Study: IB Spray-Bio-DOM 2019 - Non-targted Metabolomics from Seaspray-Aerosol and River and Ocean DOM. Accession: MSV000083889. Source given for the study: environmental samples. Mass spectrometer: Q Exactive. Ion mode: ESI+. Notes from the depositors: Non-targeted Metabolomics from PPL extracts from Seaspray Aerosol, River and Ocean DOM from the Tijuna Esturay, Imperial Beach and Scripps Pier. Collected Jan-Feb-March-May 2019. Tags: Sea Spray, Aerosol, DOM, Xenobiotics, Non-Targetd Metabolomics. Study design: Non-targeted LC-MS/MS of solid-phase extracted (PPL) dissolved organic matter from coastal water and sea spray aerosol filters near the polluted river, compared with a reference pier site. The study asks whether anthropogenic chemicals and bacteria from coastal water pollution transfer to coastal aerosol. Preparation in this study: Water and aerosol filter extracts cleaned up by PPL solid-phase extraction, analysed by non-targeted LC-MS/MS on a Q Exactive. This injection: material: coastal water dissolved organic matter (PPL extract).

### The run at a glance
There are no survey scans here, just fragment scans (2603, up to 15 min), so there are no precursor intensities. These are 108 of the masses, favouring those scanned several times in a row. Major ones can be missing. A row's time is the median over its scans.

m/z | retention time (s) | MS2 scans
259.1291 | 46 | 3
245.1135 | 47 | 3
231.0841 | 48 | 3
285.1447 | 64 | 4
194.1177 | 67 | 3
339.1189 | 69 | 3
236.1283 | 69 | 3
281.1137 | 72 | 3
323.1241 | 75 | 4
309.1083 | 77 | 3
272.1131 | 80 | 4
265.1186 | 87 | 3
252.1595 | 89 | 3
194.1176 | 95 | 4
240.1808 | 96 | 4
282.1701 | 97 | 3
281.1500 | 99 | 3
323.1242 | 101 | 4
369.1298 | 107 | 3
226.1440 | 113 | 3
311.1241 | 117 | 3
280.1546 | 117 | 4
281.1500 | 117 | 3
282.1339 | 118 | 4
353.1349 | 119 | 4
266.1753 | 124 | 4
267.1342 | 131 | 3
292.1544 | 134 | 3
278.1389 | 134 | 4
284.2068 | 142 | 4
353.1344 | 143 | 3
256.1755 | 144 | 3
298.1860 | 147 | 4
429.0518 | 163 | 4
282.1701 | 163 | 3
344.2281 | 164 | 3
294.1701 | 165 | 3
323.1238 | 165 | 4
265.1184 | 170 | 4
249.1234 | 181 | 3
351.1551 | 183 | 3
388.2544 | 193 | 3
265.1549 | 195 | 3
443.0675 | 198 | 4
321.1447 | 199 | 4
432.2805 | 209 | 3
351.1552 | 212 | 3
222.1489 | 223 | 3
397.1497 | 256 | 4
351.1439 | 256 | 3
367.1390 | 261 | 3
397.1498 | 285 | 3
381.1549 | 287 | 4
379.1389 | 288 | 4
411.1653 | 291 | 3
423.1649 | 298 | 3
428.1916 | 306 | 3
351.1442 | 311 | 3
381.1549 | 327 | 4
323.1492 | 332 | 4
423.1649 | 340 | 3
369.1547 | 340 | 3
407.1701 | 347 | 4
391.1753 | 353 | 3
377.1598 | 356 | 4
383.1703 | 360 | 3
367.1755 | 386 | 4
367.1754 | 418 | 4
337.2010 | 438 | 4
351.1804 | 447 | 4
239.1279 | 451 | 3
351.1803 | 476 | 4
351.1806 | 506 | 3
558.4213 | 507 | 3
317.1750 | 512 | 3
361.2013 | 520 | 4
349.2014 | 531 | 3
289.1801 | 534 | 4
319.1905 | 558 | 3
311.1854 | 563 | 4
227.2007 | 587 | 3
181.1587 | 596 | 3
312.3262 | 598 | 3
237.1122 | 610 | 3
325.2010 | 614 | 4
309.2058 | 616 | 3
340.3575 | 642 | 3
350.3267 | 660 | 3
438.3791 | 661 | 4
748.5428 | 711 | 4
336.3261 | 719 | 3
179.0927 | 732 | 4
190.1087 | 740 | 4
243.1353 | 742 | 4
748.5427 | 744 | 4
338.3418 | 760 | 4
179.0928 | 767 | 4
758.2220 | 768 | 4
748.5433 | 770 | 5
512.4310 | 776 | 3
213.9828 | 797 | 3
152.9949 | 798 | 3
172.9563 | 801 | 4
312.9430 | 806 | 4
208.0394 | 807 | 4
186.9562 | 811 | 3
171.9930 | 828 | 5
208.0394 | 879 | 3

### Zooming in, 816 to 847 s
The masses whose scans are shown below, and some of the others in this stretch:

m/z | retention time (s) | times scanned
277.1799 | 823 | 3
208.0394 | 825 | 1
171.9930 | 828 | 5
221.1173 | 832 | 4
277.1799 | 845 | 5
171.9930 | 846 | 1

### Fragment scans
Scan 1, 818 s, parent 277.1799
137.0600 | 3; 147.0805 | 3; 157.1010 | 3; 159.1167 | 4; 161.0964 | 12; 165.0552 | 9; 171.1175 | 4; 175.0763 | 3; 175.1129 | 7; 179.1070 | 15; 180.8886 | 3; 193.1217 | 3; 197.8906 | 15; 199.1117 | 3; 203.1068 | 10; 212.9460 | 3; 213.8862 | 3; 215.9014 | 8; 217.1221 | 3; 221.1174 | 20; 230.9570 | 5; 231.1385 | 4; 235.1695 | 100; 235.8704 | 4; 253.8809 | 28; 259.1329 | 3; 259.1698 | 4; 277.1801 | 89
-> Ion formula C17H25O3+; adduct and structure open.
Peak formulas, by exact mass:
- 161.0964 = C11H13O+
- 165.0552 = C9H9O3+
- 179.1070 = C11H15O2+ (loss of C6H10O)
- 203.1068 = C13H15O2+ (loss of C4H10O)
- 221.1174 = C13H17O3+ (loss of C4H8)
- 231.1385 = C15H19O2+ (loss of C2H6O)
- 235.1695 = C15H23O2+ (loss of C2H2O)
- 277.1801 = C17H25O3+ precursor

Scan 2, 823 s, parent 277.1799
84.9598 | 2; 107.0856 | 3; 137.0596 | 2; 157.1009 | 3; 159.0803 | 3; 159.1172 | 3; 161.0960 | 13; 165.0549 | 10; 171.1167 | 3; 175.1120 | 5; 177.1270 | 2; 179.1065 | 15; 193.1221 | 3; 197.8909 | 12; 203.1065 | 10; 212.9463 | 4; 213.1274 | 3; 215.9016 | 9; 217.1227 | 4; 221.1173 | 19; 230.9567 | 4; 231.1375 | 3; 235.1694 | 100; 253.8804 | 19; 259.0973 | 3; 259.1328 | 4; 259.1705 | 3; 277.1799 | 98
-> Ion formula C17H25O3+; adduct and structure open.
Peak formulas, by exact mass:
- 161.0960 = C11H13O+
- 165.0549 = C9H9O3+
- 175.1120 = C12H15O+
- 179.1065 = C11H15O2+ (loss of C6H10O)
- 203.1065 = C13H15O2+ (loss of C4H10O)
- 217.1227 = C14H17O2+ (loss of C3H8O)
- 221.1173 = C13H17O3+ (loss of C4H8)
- 235.1694 = C15H23O2+ (loss of C2H2O)
- 277.1799 = C17H25O3+ precursor

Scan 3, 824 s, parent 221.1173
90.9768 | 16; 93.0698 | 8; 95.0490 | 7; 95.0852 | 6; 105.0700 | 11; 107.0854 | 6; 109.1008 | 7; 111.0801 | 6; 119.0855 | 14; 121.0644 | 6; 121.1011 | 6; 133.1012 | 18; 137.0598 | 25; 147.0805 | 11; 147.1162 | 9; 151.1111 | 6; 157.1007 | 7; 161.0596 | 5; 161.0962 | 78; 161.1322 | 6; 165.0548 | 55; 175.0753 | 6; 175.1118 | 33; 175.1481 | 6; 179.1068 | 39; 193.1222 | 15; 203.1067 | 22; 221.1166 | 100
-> Ion formula C13H17O3+; adduct and structure open.
Peak formulas, by exact mass:
- 93.0698 = C7H9+
- 95.0490 = C6H7O+
- 95.0852 = C7H11+
- 105.0700 = C8H9+
- 107.0854 = C8H11+
- 109.1008 = C8H13+
- 111.0801 = C7H11O+
- 119.0855 = C9H11+
- 121.0644 = C8H9O+
- 121.1011 = C9H13+
- 133.1012 = C10H13+ (loss of C3H4O3)
- 137.0598 = C8H9O2+ (loss of C5H8O)
- 147.0805 = C10H11O+ (loss of C3H6O2)
- 147.1162 = C11H15+ (loss of C2H2O3)
- 151.1111 = C10H15O+ (loss of C3H2O2)
- 157.1007 = C12H13+ (loss of CH2O2 + H2O)
- 161.0596 = C10H9O2+ (loss of C3H8O)
- 161.0962 = C11H13O+ (loss of C2H4O2)
- 165.0548 = C9H9O3+ (loss of C4H8)
- 175.0753 = C11H11O2+ (loss of C2H6O)
- 175.1118 = C12H15O+ (loss of CH2O2)
- 179.1068 = C11H15O2+ (loss of C2H2O)
- 193.1222 = C12H17O2+ (loss of CO)
- 203.1067 = C13H15O2+ (loss of H2O)
- 221.1166 = C13H17O3+ precursor

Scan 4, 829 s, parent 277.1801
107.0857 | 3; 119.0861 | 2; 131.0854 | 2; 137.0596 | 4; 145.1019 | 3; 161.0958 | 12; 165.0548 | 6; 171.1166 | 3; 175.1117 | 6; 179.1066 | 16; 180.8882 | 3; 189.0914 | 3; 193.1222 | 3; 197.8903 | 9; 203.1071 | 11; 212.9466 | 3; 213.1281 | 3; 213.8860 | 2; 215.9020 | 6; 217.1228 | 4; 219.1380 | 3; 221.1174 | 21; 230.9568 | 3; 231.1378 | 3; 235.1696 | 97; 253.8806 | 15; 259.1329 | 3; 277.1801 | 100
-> Ion formula C17H25O3+; adduct and structure open.
Peak formulas, by exact mass:
- 137.0596 = C8H9O2+
- 161.0958 = C11H13O+
- 165.0548 = C9H9O3+
- 175.1117 = C12H15O+
- 179.1066 = C11H15O2+ (loss of C6H10O)
- 203.1071 = C13H15O2+ (loss of C4H10O)
- 221.1174 = C13H17O3+ (loss of C4H8)
- 235.1696 = C15H23O2+ (loss of C2H2O)
- 277.1801 = C17H25O3+ precursor

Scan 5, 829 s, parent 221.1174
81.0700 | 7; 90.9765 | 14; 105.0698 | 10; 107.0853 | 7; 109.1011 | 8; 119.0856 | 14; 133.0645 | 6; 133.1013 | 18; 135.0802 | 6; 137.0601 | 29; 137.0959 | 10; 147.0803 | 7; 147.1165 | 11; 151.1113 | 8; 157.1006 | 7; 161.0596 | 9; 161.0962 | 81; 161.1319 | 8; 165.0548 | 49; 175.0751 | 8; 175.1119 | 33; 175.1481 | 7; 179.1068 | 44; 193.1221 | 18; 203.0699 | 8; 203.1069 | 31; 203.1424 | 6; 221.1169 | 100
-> Ion formula C13H17O3+; adduct and structure open.
Peak formulas, by exact mass:
- 81.0700 = C6H9+
- 105.0698 = C8H9+
- 107.0853 = C8H11+
- 109.1011 = C8H13+
- 119.0856 = C9H11+
- 133.0645 = C9H9O+ (loss of C4H8O2)
- 133.1013 = C10H13+ (loss of C3H4O3)
- 135.0802 = C9H11O+ (loss of C4H6O2)
- 137.0601 = C8H9O2+ (loss of C5H8O)
- 137.0959 = C9H13O+ (loss of C4H4O2)
- 147.0803 = C10H11O+ (loss of C3H6O2)
- 147.1165 = C11H15+ (loss of C2H2O3)
- 151.1113 = C10H15O+ (loss of C3H2O2)
- 157.1006 = C12H13+ (loss of CH2O2 + H2O)
- 161.0596 = C10H9O2+ (loss of C3H8O)
- 161.0962 = C11H13O+ (loss of C2H4O2)
- 165.0548 = C9H9O3+ (loss of C4H8)
- 175.0751 = C11H11O2+ (loss of C2H6O)
- 175.1119 = C12H15O+ (loss of CH2O2)
- 179.1068 = C11H15O2+ (loss of C2H2O)
- 193.1221 = C12H17O2+ (loss of CO)
- 203.1069 = C13H15O2+ (loss of H2O)
- 221.1169 = C13H17O3+ precursor

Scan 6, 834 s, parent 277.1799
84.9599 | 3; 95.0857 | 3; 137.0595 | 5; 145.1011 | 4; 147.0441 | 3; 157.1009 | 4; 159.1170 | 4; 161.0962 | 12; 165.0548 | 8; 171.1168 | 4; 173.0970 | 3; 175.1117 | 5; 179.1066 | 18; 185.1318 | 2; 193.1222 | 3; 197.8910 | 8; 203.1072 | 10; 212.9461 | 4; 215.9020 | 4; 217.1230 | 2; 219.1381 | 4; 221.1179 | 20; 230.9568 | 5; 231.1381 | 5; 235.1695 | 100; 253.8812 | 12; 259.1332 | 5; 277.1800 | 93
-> Ion formula C17H25O3+; adduct and structure open.
Peak formulas, by exact mass:
- 137.0595 = C8H9O2+
- 145.1011 = C11H13+
- 161.0962 = C11H13O+
- 165.0548 = C9H9O3+
- 171.1168 = C13H15+
- 175.1117 = C12H15O+
- 179.1066 = C11H15O2+ (loss of C6H10O)
- 203.1072 = C13H15O2+ (loss of C4H10O)
- 219.1381 = C14H19O2+ (loss of C3H6O)
- 221.1179 = C13H17O3+ (loss of C4H8)
- 231.1381 = C15H19O2+ (loss of C2H6O)
- 235.1695 = C15H23O2+ (loss of C2H2O)
- 277.1800 = C17H25O3+ precursor

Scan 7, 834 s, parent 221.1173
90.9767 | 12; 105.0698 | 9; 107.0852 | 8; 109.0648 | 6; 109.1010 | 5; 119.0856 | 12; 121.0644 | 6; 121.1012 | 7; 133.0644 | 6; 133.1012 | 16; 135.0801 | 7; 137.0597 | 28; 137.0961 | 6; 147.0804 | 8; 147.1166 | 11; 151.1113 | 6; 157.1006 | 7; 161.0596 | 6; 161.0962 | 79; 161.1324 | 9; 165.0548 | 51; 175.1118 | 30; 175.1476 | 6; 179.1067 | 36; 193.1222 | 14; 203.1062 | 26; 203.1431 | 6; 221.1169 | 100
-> Ion formula C13H17O3+; adduct and structure open.
Peak formulas, by exact mass:
- 105.0698 = C8H9+
- 107.0852 = C8H11+
- 109.0648 = C7H9O+
- 109.1010 = C8H13+
- 119.0856 = C9H11+
- 121.0644 = C8H9O+
- 121.1012 = C9H13+
- 133.0644 = C9H9O+ (loss of C4H8O2)
- 133.1012 = C10H13+ (loss of C3H4O3)
- 135.0801 = C9H11O+ (loss of C4H6O2)
- 137.0597 = C8H9O2+ (loss of C5H8O)
- 137.0961 = C9H13O+ (loss of C4H4O2)
- 147.0804 = C10H11O+ (loss of C3H6O2)
- 147.1166 = C11H15+ (loss of C2H2O3)
- 151.1113 = C10H15O+ (loss of C3H2O2)
- 157.1006 = C12H13+ (loss of CH2O2 + H2O)
- 161.0596 = C10H9O2+ (loss of C3H8O)
- 161.0962 = C11H13O+ (loss of C2H4O2)
- 165.0548 = C9H9O3+ (loss of C4H8)
- 175.1118 = C12H15O+ (loss of CH2O2)
- 179.1067 = C11H15O2+ (loss of C2H2O)
- 193.1222 = C12H17O2+ (loss of CO)
- 203.1062 = C13H15O2+ (loss of H2O)
- 221.1169 = C13H17O3+ precursor

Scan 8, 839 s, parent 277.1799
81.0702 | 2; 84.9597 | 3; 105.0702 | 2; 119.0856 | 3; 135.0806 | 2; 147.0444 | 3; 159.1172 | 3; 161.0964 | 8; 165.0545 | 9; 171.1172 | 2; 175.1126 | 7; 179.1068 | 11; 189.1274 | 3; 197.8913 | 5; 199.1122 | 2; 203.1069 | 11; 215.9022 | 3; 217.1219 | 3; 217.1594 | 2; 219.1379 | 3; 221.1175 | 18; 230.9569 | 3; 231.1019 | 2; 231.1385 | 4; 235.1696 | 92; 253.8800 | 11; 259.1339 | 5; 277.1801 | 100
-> Ion formula C17H25O3+; adduct and structure open.
Peak formulas, by exact mass:
- 161.0964 = C11H13O+
- 165.0545 = C9H9O3+
- 175.1126 = C12H15O+
- 179.1068 = C11H15O2+ (loss of C6H10O)
- 203.1069 = C13H15O2+ (loss of C4H10O)
- 221.1175 = C13H17O3+ (loss of C4H8)
- 231.1385 = C15H19O2+ (loss of C2H6O)
- 235.1696 = C15H23O2+ (loss of C2H2O)
- 277.1801 = C17H25O3+ precursor

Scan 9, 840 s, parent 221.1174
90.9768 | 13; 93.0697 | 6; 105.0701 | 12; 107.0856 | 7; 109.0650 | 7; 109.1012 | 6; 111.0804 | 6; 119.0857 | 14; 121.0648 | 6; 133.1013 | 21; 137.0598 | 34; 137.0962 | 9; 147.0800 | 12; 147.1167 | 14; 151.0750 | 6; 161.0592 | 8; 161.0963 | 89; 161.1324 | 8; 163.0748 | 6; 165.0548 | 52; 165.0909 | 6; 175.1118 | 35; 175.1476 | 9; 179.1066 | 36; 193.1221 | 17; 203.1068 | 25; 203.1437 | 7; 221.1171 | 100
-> Ion formula C13H17O3+; adduct and structure open.
Peak formulas, by exact mass:
- 93.0697 = C7H9+
- 105.0701 = C8H9+
- 107.0856 = C8H11+
- 109.0650 = C7H9O+
- 109.1012 = C8H13+
- 111.0804 = C7H11O+
- 119.0857 = C9H11+
- 121.0648 = C8H9O+
- 133.1013 = C10H13+ (loss of C3H4O3)
- 137.0598 = C8H9O2+ (loss of C5H8O)
- 137.0962 = C9H13O+ (loss of C4H4O2)
- 147.0800 = C10H11O+ (loss of C3H6O2)
- 147.1167 = C11H15+ (loss of C2H2O3)
- 151.0750 = C9H11O2+ (loss of C4H6O)
- 161.0592 = C10H9O2+ (loss of C3H8O)
- 161.0963 = C11H13O+ (loss of C2H4O2)
- 163.0748 = C10H11O2+ (loss of C3H6O)
- 165.0548 = C9H9O3+ (loss of C4H8)
- 165.0909 = C10H13O2+ (loss of C3H4O)
- 175.1118 = C12H15O+ (loss of CH2O2)
- 179.1066 = C11H15O2+ (loss of C2H2O)
- 193.1221 = C12H17O2+ (loss of CO)
- 203.1068 = C13H15O2+ (loss of H2O)
- 221.1171 = C13H17O3+ precursor

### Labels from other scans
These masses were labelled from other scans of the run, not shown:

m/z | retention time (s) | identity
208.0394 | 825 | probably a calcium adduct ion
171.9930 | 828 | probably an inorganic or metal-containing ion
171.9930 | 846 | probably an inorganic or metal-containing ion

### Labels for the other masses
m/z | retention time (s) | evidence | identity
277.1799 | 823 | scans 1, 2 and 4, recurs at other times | C17H25O3+ (perhaps background, or a peak's tail)
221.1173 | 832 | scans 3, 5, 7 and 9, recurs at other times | C13H17O3+ (perhaps background, or a peak's tail)
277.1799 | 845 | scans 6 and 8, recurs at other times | C17H25O3+ (perhaps background, or a peak's tail)